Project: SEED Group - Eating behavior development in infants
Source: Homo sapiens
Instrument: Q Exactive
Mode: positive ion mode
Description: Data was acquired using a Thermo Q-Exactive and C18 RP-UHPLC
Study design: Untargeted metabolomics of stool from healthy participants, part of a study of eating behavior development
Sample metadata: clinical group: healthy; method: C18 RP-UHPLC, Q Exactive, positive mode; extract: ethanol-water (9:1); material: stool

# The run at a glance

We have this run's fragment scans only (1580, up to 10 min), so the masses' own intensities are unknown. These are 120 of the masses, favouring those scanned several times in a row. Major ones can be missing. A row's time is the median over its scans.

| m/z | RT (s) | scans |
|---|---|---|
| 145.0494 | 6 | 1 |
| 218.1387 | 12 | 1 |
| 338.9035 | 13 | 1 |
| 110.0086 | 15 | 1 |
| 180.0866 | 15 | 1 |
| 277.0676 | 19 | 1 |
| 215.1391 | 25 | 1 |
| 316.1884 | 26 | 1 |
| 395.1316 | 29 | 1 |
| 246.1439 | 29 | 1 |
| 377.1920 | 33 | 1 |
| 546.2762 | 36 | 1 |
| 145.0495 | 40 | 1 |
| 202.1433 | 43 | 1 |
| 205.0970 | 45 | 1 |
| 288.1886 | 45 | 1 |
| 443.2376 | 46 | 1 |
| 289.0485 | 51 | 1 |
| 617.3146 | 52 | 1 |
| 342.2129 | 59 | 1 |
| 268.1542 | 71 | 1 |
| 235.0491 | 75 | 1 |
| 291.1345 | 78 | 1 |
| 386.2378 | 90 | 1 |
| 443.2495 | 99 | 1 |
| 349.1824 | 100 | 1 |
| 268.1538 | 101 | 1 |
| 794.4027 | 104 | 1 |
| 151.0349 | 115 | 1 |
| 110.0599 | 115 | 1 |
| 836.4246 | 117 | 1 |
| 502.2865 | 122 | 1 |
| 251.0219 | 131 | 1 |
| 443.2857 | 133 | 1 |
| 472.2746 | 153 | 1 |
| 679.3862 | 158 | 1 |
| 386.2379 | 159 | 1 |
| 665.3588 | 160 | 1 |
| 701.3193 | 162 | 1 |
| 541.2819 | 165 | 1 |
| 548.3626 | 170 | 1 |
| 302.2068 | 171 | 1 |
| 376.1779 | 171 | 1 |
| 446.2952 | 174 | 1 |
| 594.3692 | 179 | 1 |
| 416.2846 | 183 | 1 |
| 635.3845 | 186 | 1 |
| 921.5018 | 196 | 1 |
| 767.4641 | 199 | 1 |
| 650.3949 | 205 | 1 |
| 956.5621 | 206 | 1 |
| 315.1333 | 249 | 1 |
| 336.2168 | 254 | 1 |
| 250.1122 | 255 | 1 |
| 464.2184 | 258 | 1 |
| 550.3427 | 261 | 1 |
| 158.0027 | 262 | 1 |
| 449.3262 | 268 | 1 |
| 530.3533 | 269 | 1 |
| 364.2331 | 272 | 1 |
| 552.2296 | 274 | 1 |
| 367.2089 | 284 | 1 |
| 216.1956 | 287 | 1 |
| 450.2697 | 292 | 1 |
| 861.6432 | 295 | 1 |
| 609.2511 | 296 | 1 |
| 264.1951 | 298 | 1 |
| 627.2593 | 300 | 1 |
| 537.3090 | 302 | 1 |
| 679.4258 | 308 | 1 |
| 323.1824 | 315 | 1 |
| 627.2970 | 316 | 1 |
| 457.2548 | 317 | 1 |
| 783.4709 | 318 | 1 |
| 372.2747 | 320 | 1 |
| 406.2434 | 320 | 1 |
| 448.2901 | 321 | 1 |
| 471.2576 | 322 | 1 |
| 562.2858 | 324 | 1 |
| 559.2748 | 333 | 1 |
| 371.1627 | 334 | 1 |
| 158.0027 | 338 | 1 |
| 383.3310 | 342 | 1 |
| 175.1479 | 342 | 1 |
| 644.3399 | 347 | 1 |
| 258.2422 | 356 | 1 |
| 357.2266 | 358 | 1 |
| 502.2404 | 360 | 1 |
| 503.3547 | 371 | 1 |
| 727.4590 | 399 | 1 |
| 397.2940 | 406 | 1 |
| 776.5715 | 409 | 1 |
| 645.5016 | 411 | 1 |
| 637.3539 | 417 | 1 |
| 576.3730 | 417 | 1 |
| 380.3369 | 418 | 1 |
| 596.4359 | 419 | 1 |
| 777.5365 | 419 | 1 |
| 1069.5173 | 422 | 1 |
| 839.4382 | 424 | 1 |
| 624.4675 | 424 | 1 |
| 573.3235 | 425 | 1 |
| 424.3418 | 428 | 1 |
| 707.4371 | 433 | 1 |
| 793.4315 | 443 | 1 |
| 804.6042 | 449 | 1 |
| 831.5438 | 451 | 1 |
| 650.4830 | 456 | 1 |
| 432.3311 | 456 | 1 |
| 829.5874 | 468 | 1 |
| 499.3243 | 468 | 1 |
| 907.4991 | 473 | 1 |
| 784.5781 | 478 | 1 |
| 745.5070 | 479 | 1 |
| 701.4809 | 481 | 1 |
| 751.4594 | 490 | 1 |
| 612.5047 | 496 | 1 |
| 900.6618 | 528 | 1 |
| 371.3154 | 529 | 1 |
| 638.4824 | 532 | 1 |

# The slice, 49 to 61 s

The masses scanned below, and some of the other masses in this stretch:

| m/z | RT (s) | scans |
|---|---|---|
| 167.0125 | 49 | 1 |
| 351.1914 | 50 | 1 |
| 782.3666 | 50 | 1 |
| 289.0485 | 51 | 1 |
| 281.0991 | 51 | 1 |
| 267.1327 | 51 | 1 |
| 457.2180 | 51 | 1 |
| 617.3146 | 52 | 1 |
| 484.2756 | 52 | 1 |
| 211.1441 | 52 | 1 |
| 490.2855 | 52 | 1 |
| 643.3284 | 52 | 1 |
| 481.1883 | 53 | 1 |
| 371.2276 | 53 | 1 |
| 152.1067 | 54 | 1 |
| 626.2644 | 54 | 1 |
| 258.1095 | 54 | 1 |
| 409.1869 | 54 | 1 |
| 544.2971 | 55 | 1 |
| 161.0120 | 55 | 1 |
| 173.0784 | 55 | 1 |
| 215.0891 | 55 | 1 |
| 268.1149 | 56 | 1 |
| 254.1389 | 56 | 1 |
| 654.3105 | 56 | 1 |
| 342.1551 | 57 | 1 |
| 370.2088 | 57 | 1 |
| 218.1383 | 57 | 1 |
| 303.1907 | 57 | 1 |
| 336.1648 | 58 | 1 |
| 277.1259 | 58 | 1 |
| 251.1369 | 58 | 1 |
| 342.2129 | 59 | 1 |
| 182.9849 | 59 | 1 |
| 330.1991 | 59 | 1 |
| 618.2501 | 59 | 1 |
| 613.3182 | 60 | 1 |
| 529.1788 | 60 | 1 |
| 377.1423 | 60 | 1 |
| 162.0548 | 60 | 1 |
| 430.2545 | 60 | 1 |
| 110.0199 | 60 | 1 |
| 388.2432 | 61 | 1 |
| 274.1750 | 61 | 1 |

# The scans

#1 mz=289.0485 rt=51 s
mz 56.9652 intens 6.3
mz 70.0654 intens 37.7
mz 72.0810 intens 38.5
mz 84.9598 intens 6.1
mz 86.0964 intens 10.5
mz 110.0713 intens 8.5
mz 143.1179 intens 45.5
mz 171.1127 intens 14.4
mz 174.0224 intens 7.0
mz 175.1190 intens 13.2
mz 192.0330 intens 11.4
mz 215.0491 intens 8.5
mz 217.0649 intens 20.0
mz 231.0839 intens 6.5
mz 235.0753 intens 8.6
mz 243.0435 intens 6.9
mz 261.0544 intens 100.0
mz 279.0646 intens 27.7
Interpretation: Mass differences fit CO to 261.0544. Small ions: 86.0964 C5H12N+, 72.0810 C4H10N+, 70.0654 C4H8N+. Often a marker: 70.0654 (proline immonium); isomers are possible.

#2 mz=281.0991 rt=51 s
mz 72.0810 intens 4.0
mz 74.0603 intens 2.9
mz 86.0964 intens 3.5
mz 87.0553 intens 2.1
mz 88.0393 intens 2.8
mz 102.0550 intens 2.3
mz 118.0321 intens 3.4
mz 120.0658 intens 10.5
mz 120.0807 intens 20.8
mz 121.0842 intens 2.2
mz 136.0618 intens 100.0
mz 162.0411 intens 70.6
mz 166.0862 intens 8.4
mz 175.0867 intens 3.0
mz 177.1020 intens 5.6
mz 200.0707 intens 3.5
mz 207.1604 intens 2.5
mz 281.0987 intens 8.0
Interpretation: Ion C10H13N6O4+, likely [M+H]+ of C10H12N6O4; structure open.
Chance of each structure for C10H12N6O4 [M+H]+:
- 3-hydroxy-2-(7H-purin-6-ylcarbamoylamino)butanoic acid, CC(O)C(NC(=O)Nc1ncnc2nc[nH]c12)C(=O)O: 0.47
- none of these: 0.53
Assigned peaks:
- 281.0987 C10H13N6O4+ precursor
- 162.0411 C6H4N5O+
- 136.0618 C5H6N5+
- 120.0658 C4H10NO3+

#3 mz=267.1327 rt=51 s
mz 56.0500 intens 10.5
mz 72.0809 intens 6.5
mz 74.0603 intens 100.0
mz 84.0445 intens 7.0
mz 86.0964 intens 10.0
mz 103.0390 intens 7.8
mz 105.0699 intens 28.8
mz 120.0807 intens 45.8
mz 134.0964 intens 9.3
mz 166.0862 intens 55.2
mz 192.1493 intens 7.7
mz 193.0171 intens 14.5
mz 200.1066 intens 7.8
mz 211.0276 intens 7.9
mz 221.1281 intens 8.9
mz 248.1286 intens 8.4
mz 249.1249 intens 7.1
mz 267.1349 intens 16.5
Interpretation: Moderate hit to H-Thr-Phe-OH, CC(O)C(N)C(=O)NC(Cc1ccccc1)C(=O)O; C13H18N2O4 as [M+H]+. The formula is firmer than the structure. Belongs to Carboxylic acids and derivatives.
Assigned peaks:
- 267.1349 C13H19N2O4+ precursor
- 221.1281 C12H17N2O2+
- 166.0862 C9H12NO2+
- 134.0964 C9H12N+
- 120.0807 C8H10N+
- 86.0964 C5H12N+
- 84.0445 C4H6NO+
- 74.0603 C3H8NO+
- 72.0809 C4H10N+
- 56.0500 C3H6N+

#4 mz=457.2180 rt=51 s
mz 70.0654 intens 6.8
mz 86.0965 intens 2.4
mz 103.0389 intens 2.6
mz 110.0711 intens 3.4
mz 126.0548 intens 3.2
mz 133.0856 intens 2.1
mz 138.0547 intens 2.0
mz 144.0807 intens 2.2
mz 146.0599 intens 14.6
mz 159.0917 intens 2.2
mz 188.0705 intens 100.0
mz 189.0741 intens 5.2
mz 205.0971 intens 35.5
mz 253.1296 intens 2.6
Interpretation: Best ion formula, uncertain: C21H33N2O9+. This scan alone may not settle the call.
Assigned peaks:
- 205.0971 C11H13N2O2+
- 188.0705 C11H10NO2+
- 146.0599 C9H8NO+
- 70.0654 C4H8N+

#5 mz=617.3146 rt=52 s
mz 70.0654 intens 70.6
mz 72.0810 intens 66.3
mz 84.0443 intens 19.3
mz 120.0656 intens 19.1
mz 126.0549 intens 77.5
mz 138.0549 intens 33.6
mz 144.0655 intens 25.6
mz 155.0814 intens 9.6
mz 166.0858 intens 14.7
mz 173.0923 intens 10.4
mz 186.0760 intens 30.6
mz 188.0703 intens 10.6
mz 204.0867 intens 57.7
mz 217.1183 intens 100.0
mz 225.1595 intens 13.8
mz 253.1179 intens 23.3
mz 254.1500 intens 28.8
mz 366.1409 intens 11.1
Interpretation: Small ions: 173.0923 C7H13N2O3+, 155.0814 C7H11N2O2+, 144.0655 C6H10NO3+, 138.0549 C7H8NO2+, 126.0549 C6H8NO2+, 120.0656 C4H10NO3+, 84.0443 C4H6NO+, 72.0810 C4H10N+, 70.0654 C4H8N+. Often a marker: 84.0443 (glutamate or glutamine fragment), 70.0654 (proline immonium); isomers are possible.

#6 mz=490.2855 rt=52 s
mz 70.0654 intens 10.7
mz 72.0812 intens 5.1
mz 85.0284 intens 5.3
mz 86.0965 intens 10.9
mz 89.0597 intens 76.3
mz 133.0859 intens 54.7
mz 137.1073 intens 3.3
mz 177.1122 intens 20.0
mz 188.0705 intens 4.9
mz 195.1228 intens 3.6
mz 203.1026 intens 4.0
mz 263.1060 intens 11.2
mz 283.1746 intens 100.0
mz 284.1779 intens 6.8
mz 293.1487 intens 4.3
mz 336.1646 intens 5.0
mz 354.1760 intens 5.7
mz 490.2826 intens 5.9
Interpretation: Small ions: 89.0597 C4H9O2+, 86.0965 C5H12N+, 85.0284 C4H5O2+, 72.0812 C4H10N+, 70.0654 C4H8N+. Often a marker: 89.0597 (polyethylene glycol unit); isomers are possible.

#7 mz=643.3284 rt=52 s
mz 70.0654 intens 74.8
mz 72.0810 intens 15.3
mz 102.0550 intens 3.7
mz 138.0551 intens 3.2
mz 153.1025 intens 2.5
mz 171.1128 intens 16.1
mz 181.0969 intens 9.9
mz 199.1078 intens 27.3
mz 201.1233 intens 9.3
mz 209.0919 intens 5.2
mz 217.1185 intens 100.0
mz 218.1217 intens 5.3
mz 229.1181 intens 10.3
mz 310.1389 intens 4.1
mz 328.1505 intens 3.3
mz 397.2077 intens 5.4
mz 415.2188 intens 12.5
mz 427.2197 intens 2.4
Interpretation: Small ions: 171.1128 C8H15N2O2+, 72.0810 C4H10N+, 70.0654 C4H8N+. Often a marker: 70.0654 (proline immonium); isomers are possible.

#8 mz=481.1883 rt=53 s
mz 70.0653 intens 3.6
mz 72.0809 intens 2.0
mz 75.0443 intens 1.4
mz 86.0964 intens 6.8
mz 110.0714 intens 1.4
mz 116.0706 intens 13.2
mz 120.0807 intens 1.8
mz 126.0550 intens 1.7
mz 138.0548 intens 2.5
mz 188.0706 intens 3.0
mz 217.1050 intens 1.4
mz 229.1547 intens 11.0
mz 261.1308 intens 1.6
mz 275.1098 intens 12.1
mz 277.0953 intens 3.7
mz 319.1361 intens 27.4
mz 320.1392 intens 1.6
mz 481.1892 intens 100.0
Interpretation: Mass differences fit C6H10O5 to 319.1361. Small ions: 138.0548 C7H8NO2+, 126.0550 C6H8NO2+, 120.0807 C8H10N+, 116.0706 C5H10NO2+, 110.0714 C5H8N3+, 86.0964 C5H12N+, 72.0809 C4H10N+, 70.0653 C4H8N+. Often a marker: 86.0964 (leucine or isoleucine immonium); isomers are possible.

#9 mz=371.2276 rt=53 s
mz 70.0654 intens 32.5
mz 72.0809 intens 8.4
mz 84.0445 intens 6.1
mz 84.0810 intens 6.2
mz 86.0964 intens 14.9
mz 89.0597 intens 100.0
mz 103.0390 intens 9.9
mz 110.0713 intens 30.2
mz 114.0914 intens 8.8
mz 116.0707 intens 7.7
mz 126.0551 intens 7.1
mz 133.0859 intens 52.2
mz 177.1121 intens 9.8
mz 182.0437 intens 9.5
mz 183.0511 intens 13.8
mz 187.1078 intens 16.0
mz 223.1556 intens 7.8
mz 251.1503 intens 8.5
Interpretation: Small ions: 126.0551 C6H8NO2+, 116.0707 C5H10NO2+, 114.0914 C6H12NO+, 110.0713 C5H8N3+, 103.0390 C4H7O3+, 89.0597 C4H9O2+, 86.0964 C5H12N+, 84.0810 C5H10N+, 84.0445 C4H6NO+, 72.0809 C4H10N+, 70.0654 C4H8N+. Often a marker: 110.0713 (histidine immonium), 89.0597 (polyethylene glycol unit), 70.0654 (proline immonium); isomers are possible. Ranked ion formulas (unconfirmed): C17H31N4O5+, score 0.10.

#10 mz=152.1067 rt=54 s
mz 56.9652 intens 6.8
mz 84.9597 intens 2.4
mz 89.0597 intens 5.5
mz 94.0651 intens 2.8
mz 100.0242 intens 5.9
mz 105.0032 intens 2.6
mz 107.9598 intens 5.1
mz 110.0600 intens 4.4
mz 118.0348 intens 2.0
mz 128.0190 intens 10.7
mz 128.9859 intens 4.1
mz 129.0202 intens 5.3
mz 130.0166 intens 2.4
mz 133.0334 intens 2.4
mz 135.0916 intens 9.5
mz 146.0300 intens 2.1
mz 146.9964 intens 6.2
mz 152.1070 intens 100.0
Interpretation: The ion is C9H14NO+. This scan alone may not settle the call.

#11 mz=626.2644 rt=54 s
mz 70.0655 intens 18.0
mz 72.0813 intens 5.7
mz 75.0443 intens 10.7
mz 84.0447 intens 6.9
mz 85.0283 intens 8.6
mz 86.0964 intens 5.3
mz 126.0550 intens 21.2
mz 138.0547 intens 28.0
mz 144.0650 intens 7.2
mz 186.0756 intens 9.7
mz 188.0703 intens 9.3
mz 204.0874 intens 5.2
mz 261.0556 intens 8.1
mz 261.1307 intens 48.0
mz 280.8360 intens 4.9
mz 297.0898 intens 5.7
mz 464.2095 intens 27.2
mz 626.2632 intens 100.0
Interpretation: Small ions: 144.0650 C6H10NO3+, 138.0547 C7H8NO2+, 126.0550 C6H8NO2+, 86.0964 C5H12N+, 85.0283 C4H5O2+, 84.0447 C4H6NO+, 75.0443 C3H7O2+, 72.0813 C4H10N+, 70.0655 C4H8N+. Often a marker: 70.0655 (proline immonium); isomers are possible.

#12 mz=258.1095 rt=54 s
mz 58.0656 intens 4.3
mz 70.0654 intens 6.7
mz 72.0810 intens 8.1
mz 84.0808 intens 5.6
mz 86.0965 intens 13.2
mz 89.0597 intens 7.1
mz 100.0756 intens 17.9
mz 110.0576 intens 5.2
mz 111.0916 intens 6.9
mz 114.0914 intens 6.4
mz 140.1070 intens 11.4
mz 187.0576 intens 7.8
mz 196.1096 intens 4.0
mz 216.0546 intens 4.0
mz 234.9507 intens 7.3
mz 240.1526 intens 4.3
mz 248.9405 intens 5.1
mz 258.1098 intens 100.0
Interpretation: Ion C13H17NNaO3+, likely [M+Na]+ of C13H17NO3; structure open. Another ion of the same compound would help confirm this.
Assigned peaks:
- 258.1098 C13H17NNaO3+ precursor
- 196.1096 C12H15NNa+
- 140.1070 C8H14NO+
- 114.0914 C6H12NO+
- 110.0576 C4H9NNaO+
- 100.0756 C5H10NO+
- 86.0965 C5H12N+
- 84.0808 C5H10N+
- 72.0810 C4H10N+
- 70.0654 C4H8N+
- 58.0656 C3H8N+

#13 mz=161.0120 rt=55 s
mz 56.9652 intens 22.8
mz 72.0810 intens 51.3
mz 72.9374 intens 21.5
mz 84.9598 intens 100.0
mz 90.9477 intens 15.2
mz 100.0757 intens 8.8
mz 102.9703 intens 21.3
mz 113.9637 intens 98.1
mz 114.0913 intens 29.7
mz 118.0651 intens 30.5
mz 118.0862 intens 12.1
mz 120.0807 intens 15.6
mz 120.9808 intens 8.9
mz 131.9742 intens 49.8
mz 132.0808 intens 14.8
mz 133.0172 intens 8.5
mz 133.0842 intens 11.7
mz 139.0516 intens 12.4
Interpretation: Reads as calcium adduct ion (CaC4H9O4+). This scan alone may not settle the call.

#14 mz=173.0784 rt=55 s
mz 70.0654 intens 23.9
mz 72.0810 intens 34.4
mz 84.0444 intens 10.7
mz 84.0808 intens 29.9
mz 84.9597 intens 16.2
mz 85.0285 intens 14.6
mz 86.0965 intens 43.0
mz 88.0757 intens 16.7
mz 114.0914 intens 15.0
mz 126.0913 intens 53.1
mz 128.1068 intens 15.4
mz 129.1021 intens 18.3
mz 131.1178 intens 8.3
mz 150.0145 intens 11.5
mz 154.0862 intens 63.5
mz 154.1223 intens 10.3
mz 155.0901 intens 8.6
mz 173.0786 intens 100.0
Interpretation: Small ions: 70.0654 C4H8N+. Often a marker: 70.0654 (proline immonium); isomers are possible.

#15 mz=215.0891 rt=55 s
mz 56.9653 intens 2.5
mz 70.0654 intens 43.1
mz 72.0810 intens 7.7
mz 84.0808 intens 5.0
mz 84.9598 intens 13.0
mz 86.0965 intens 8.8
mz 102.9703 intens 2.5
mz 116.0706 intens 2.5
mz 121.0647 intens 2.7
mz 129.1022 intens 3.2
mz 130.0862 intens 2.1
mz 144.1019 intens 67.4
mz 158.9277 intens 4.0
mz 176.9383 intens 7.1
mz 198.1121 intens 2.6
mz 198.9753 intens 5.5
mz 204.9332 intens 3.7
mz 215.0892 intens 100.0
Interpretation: Likely inorganic or metal-containing ion. This scan alone may not settle the call.

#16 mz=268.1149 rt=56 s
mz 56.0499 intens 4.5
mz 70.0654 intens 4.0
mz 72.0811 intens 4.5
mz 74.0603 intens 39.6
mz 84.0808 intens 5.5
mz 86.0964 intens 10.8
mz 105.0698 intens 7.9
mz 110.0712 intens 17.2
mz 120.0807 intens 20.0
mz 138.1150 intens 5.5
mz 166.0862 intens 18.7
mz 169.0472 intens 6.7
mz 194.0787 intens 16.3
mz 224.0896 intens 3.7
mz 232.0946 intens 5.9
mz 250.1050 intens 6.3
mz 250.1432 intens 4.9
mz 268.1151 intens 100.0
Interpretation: Best ion formula, uncertain: C11H19NNaO5+.
Assigned peaks:
- 268.1151 C11H19NNaO5+ precursor
- 250.1050 C11H17NNaO4+
- 224.0896 C9H15NNaO4+
- 194.0787 C8H13NNaO3+
- 169.0472 C6H10NaO4+
- 166.0862 C9H12NO2+
- 120.0807 C8H10N+
- 105.0698 C8H9+
- 86.0964 C5H12N+
- 84.0808 C5H10N+
- 74.0603 C3H8NO+
- 72.0811 C4H10N+
- 70.0654 C4H8N+
- 56.0499 C3H6N+

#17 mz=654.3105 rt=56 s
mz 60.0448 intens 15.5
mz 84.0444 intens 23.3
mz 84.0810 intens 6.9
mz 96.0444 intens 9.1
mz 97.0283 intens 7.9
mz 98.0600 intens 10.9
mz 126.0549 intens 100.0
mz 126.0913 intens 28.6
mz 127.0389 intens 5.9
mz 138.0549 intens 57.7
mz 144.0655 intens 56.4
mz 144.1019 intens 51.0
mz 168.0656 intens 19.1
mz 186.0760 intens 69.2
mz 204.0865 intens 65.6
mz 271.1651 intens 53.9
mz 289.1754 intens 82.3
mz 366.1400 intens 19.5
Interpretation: Best ion formula, uncertain: C32H48NO13+.
Assigned peaks:
- 366.1400 C14H24NO10+
- 204.0865 C8H14NO5+
- 186.0760 C8H12NO4+
- 168.0656 C8H10NO3+
- 144.1019 C7H14NO2+
- 144.0655 C6H10NO3+
- 138.0549 C7H8NO2+
- 127.0389 C6H7O3+
- 126.0913 C7H12NO+
- 126.0549 C6H8NO2+
- 98.0600 C5H8NO+
- 97.0283 C5H5O2+
- 96.0444 C5H6NO+
- 84.0810 C5H10N+
- 84.0444 C4H6NO+
- 60.0448 C2H6NO+

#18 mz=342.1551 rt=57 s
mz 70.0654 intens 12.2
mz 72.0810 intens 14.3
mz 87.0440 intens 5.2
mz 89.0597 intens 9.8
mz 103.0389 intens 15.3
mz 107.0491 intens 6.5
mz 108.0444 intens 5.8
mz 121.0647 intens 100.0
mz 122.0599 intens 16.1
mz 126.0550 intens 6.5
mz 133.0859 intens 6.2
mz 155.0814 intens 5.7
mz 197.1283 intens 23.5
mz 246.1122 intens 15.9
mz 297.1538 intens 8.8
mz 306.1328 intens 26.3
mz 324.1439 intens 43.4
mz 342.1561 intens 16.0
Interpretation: Mass differences fit H2O to 324.1439. Ranked ion formulas (unconfirmed): C16H24NO7+, score 0.84; C17H20N5O3+, score 0.15. If right, neutral C16H23NO7, [M+H]+. If C16H24NO7+: assigned ions: 324.1439 C16H22NO6+, 306.1328 C16H20NO5+, 246.1122 C14H16NO3+, 126.0550 C6H8NO2+, 122.0599 C7H8NO+, 121.0647 C8H9O+, 108.0444 C6H6NO+, 107.0491 C7H7O+, 103.0389 C4H7O3+, 89.0597 C4H9O2+, 87.0440 C4H7O2+, 72.0810 C4H10N+, 70.0654 C4H8N+.

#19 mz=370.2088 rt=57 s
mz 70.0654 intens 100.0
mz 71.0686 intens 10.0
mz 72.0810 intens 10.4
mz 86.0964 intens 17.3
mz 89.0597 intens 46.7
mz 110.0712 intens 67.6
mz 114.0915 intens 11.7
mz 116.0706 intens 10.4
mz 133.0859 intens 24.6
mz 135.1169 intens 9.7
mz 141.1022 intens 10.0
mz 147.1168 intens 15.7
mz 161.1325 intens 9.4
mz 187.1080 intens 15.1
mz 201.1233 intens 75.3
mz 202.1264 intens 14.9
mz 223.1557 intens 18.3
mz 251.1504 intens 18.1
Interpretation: Ion C16H28N5O5+, likely [M+H]+ of C16H27N5O5; structure open. This scan alone may not settle the call.
Assigned peaks:
- 251.1504 C12H19N4O2+
- 223.1557 C11H19N4O+
- 201.1233 C9H17N2O3+
- 187.1080 C8H15N2O3+
- 161.1325 C12H17+
- 147.1168 C11H15+
- 141.1022 C7H13N2O+
- 135.1169 C10H15+
- 116.0706 C5H10NO2+
- 114.0915 C6H12NO+
- 110.0712 C5H8N3+
- 89.0597 C4H9O2+
- 86.0964 C5H12N+
- 72.0810 C4H10N+
- 70.0654 C4H8N+

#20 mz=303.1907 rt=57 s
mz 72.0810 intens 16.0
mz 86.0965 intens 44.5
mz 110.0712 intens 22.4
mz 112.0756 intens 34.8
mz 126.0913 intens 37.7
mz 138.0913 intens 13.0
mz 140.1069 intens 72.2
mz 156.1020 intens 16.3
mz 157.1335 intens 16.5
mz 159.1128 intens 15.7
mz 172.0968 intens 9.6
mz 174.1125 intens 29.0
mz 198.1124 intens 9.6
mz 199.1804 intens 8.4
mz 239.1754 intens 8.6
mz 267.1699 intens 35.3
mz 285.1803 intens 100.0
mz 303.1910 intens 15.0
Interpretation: Ion C14H27N2O5+, likely [M+H]+ of C14H26N2O5; structure open. This scan alone may not settle the call.
Assigned peaks:
- 303.1910 C14H27N2O5+ precursor
- 285.1803 C14H25N2O4+
- 267.1699 C14H23N2O3+
- 239.1754 C13H23N2O2+
- 199.1804 C11H23N2O+
- 198.1124 C10H16NO3+
- 174.1125 C8H16NO3+
- 172.0968 C8H14NO3+
- 159.1128 C7H15N2O2+
- 157.1335 C8H17N2O+
- 156.1020 C8H14NO2+
- 140.1069 C8H14NO+
- 138.0913 C8H12NO+
- 126.0913 C7H12NO+
- 112.0756 C6H10NO+
- 86.0965 C5H12N+
- 72.0810 C4H10N+

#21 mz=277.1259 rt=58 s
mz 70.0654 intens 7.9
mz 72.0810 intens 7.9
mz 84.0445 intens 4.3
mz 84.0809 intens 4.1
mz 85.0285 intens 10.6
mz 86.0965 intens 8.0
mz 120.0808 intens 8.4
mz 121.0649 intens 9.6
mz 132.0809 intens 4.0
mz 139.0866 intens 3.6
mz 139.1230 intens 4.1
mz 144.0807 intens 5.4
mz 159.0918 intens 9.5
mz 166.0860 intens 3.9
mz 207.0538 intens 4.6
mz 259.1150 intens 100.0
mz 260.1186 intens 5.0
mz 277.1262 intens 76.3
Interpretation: Mass differences fit H2O to 259.1150. Small ions: 121.0649 C8H9O+, 120.0808 C8H10N+, 86.0965 C5H12N+, 85.0285 C4H5O2+, 72.0810 C4H10N+, 70.0654 C4H8N+.

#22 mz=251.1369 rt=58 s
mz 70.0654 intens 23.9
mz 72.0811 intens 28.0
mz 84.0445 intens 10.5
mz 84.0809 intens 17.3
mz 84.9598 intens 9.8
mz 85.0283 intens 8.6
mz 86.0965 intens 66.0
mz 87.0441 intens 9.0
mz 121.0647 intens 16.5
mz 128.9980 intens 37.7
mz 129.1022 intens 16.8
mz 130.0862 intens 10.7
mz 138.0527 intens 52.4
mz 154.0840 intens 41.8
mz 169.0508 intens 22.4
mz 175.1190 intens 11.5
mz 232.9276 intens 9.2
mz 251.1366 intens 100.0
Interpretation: Tentatively Leucylproline, CC(C)CC(N)C(=O)N1CCCC1C(=O)O or a related isomer (C11H20N2O3, [M+Na]+).
Assigned peaks:
- 251.1366 C11H20N2NaO3+ precursor
- 154.0840 C6H13NNaO2+
- 138.0527 C5H9NNaO2+
- 130.0862 C6H12NO2+
- 129.1022 C6H13N2O+
- 121.0647 C8H9O+
- 87.0441 C4H7O2+
- 86.0965 C5H12N+
- 85.0283 C4H5O2+
- 84.0809 C5H10N+
- 84.0445 C4H6NO+
- 72.0811 C4H10N+
- 70.0654 C4H8N+

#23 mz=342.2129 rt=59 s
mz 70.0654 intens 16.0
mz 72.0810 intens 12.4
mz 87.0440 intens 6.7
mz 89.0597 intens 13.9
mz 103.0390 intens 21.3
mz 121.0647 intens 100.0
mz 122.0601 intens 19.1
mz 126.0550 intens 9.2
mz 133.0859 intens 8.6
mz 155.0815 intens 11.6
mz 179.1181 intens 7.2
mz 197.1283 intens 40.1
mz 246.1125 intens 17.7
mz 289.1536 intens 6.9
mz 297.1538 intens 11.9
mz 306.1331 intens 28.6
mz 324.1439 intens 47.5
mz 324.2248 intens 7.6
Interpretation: Best ion formula, uncertain: C14H32NO8+. This scan alone may not settle the call.
Assigned peaks:
- 297.1538 C12H25O8+
- 121.0647 C8H9O+
- 103.0390 C4H7O3+
- 89.0597 C4H9O2+
- 87.0440 C4H7O2+

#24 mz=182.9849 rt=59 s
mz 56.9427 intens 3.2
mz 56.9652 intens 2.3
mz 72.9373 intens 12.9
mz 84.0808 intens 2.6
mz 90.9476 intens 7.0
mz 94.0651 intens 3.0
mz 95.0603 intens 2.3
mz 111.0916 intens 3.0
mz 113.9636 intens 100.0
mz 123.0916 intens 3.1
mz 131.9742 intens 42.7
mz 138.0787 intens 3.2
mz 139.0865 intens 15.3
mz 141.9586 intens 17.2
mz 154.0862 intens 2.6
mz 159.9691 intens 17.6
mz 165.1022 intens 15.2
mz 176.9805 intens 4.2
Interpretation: Likely inorganic or metal-containing ion.

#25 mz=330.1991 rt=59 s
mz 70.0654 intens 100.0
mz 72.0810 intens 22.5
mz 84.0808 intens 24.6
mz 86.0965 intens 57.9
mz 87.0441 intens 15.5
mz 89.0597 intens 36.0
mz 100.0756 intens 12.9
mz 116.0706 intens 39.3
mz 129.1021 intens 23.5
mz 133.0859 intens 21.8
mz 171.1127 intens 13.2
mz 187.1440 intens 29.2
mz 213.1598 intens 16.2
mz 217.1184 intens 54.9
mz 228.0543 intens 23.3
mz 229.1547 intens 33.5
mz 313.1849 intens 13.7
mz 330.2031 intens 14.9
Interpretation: Small ions: 129.1021 C6H13N2O+, 116.0706 C5H10NO2+, 100.0756 C5H10NO+, 89.0597 C4H9O2+, 87.0441 C4H7O2+, 86.0965 C5H12N+, 84.0808 C5H10N+, 72.0810 C4H10N+, 70.0654 C4H8N+. Often a marker: 89.0597 (polyethylene glycol unit), 86.0965 (leucine or isoleucine immonium), 84.0808 (lysine or pipecolate immonium); isomers are possible.

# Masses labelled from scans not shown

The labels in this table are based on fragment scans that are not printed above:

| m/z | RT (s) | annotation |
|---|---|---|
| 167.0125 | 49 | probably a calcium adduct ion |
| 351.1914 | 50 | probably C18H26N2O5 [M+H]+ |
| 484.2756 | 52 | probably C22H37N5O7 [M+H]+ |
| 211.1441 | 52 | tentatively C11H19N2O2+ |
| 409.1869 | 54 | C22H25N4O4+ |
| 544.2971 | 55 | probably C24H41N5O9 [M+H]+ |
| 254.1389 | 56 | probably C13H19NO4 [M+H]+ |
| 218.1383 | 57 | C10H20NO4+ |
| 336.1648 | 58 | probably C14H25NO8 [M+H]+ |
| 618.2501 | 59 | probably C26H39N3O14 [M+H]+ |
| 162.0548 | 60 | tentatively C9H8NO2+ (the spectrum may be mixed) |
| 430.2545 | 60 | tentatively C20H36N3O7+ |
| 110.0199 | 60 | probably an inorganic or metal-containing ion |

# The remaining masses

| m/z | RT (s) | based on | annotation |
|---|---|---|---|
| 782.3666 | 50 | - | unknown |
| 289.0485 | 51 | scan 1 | unknown |
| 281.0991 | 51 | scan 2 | probably C10H12N6O4 [M+H]+ |
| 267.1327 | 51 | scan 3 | tentatively H-Thr-Phe-OH or an isomer, C13H18N2O4 [M+H]+ |
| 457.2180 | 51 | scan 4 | tentatively C21H33N2O9+ |
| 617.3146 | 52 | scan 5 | unknown |
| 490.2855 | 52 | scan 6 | unknown |
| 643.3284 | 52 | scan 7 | unknown |
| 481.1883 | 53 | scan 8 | unknown |
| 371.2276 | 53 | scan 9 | unknown |
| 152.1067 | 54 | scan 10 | probably C9H14NO+ |
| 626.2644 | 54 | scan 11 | unknown |
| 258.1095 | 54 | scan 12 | probably C13H17NO3 [M+Na]+ |
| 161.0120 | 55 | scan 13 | probably a calcium adduct ion |
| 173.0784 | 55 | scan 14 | unknown |
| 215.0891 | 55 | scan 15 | probably an inorganic or metal-containing ion |
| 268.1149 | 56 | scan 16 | tentatively C11H19NNaO5+ |
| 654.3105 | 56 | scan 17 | tentatively C32H48NO13+ |
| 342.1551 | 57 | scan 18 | unknown |
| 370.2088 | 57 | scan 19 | probably C16H27N5O5 [M+H]+ |
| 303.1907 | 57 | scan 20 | probably C14H26N2O5 [M+H]+ |
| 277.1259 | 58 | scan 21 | unknown |
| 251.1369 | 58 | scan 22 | tentatively Leucylproline or an isomer, C11H20N2O3 [M+Na]+ |
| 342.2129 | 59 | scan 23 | tentatively C14H32NO8+ |
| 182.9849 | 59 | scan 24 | probably an inorganic or metal-containing ion |
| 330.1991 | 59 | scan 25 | unknown |
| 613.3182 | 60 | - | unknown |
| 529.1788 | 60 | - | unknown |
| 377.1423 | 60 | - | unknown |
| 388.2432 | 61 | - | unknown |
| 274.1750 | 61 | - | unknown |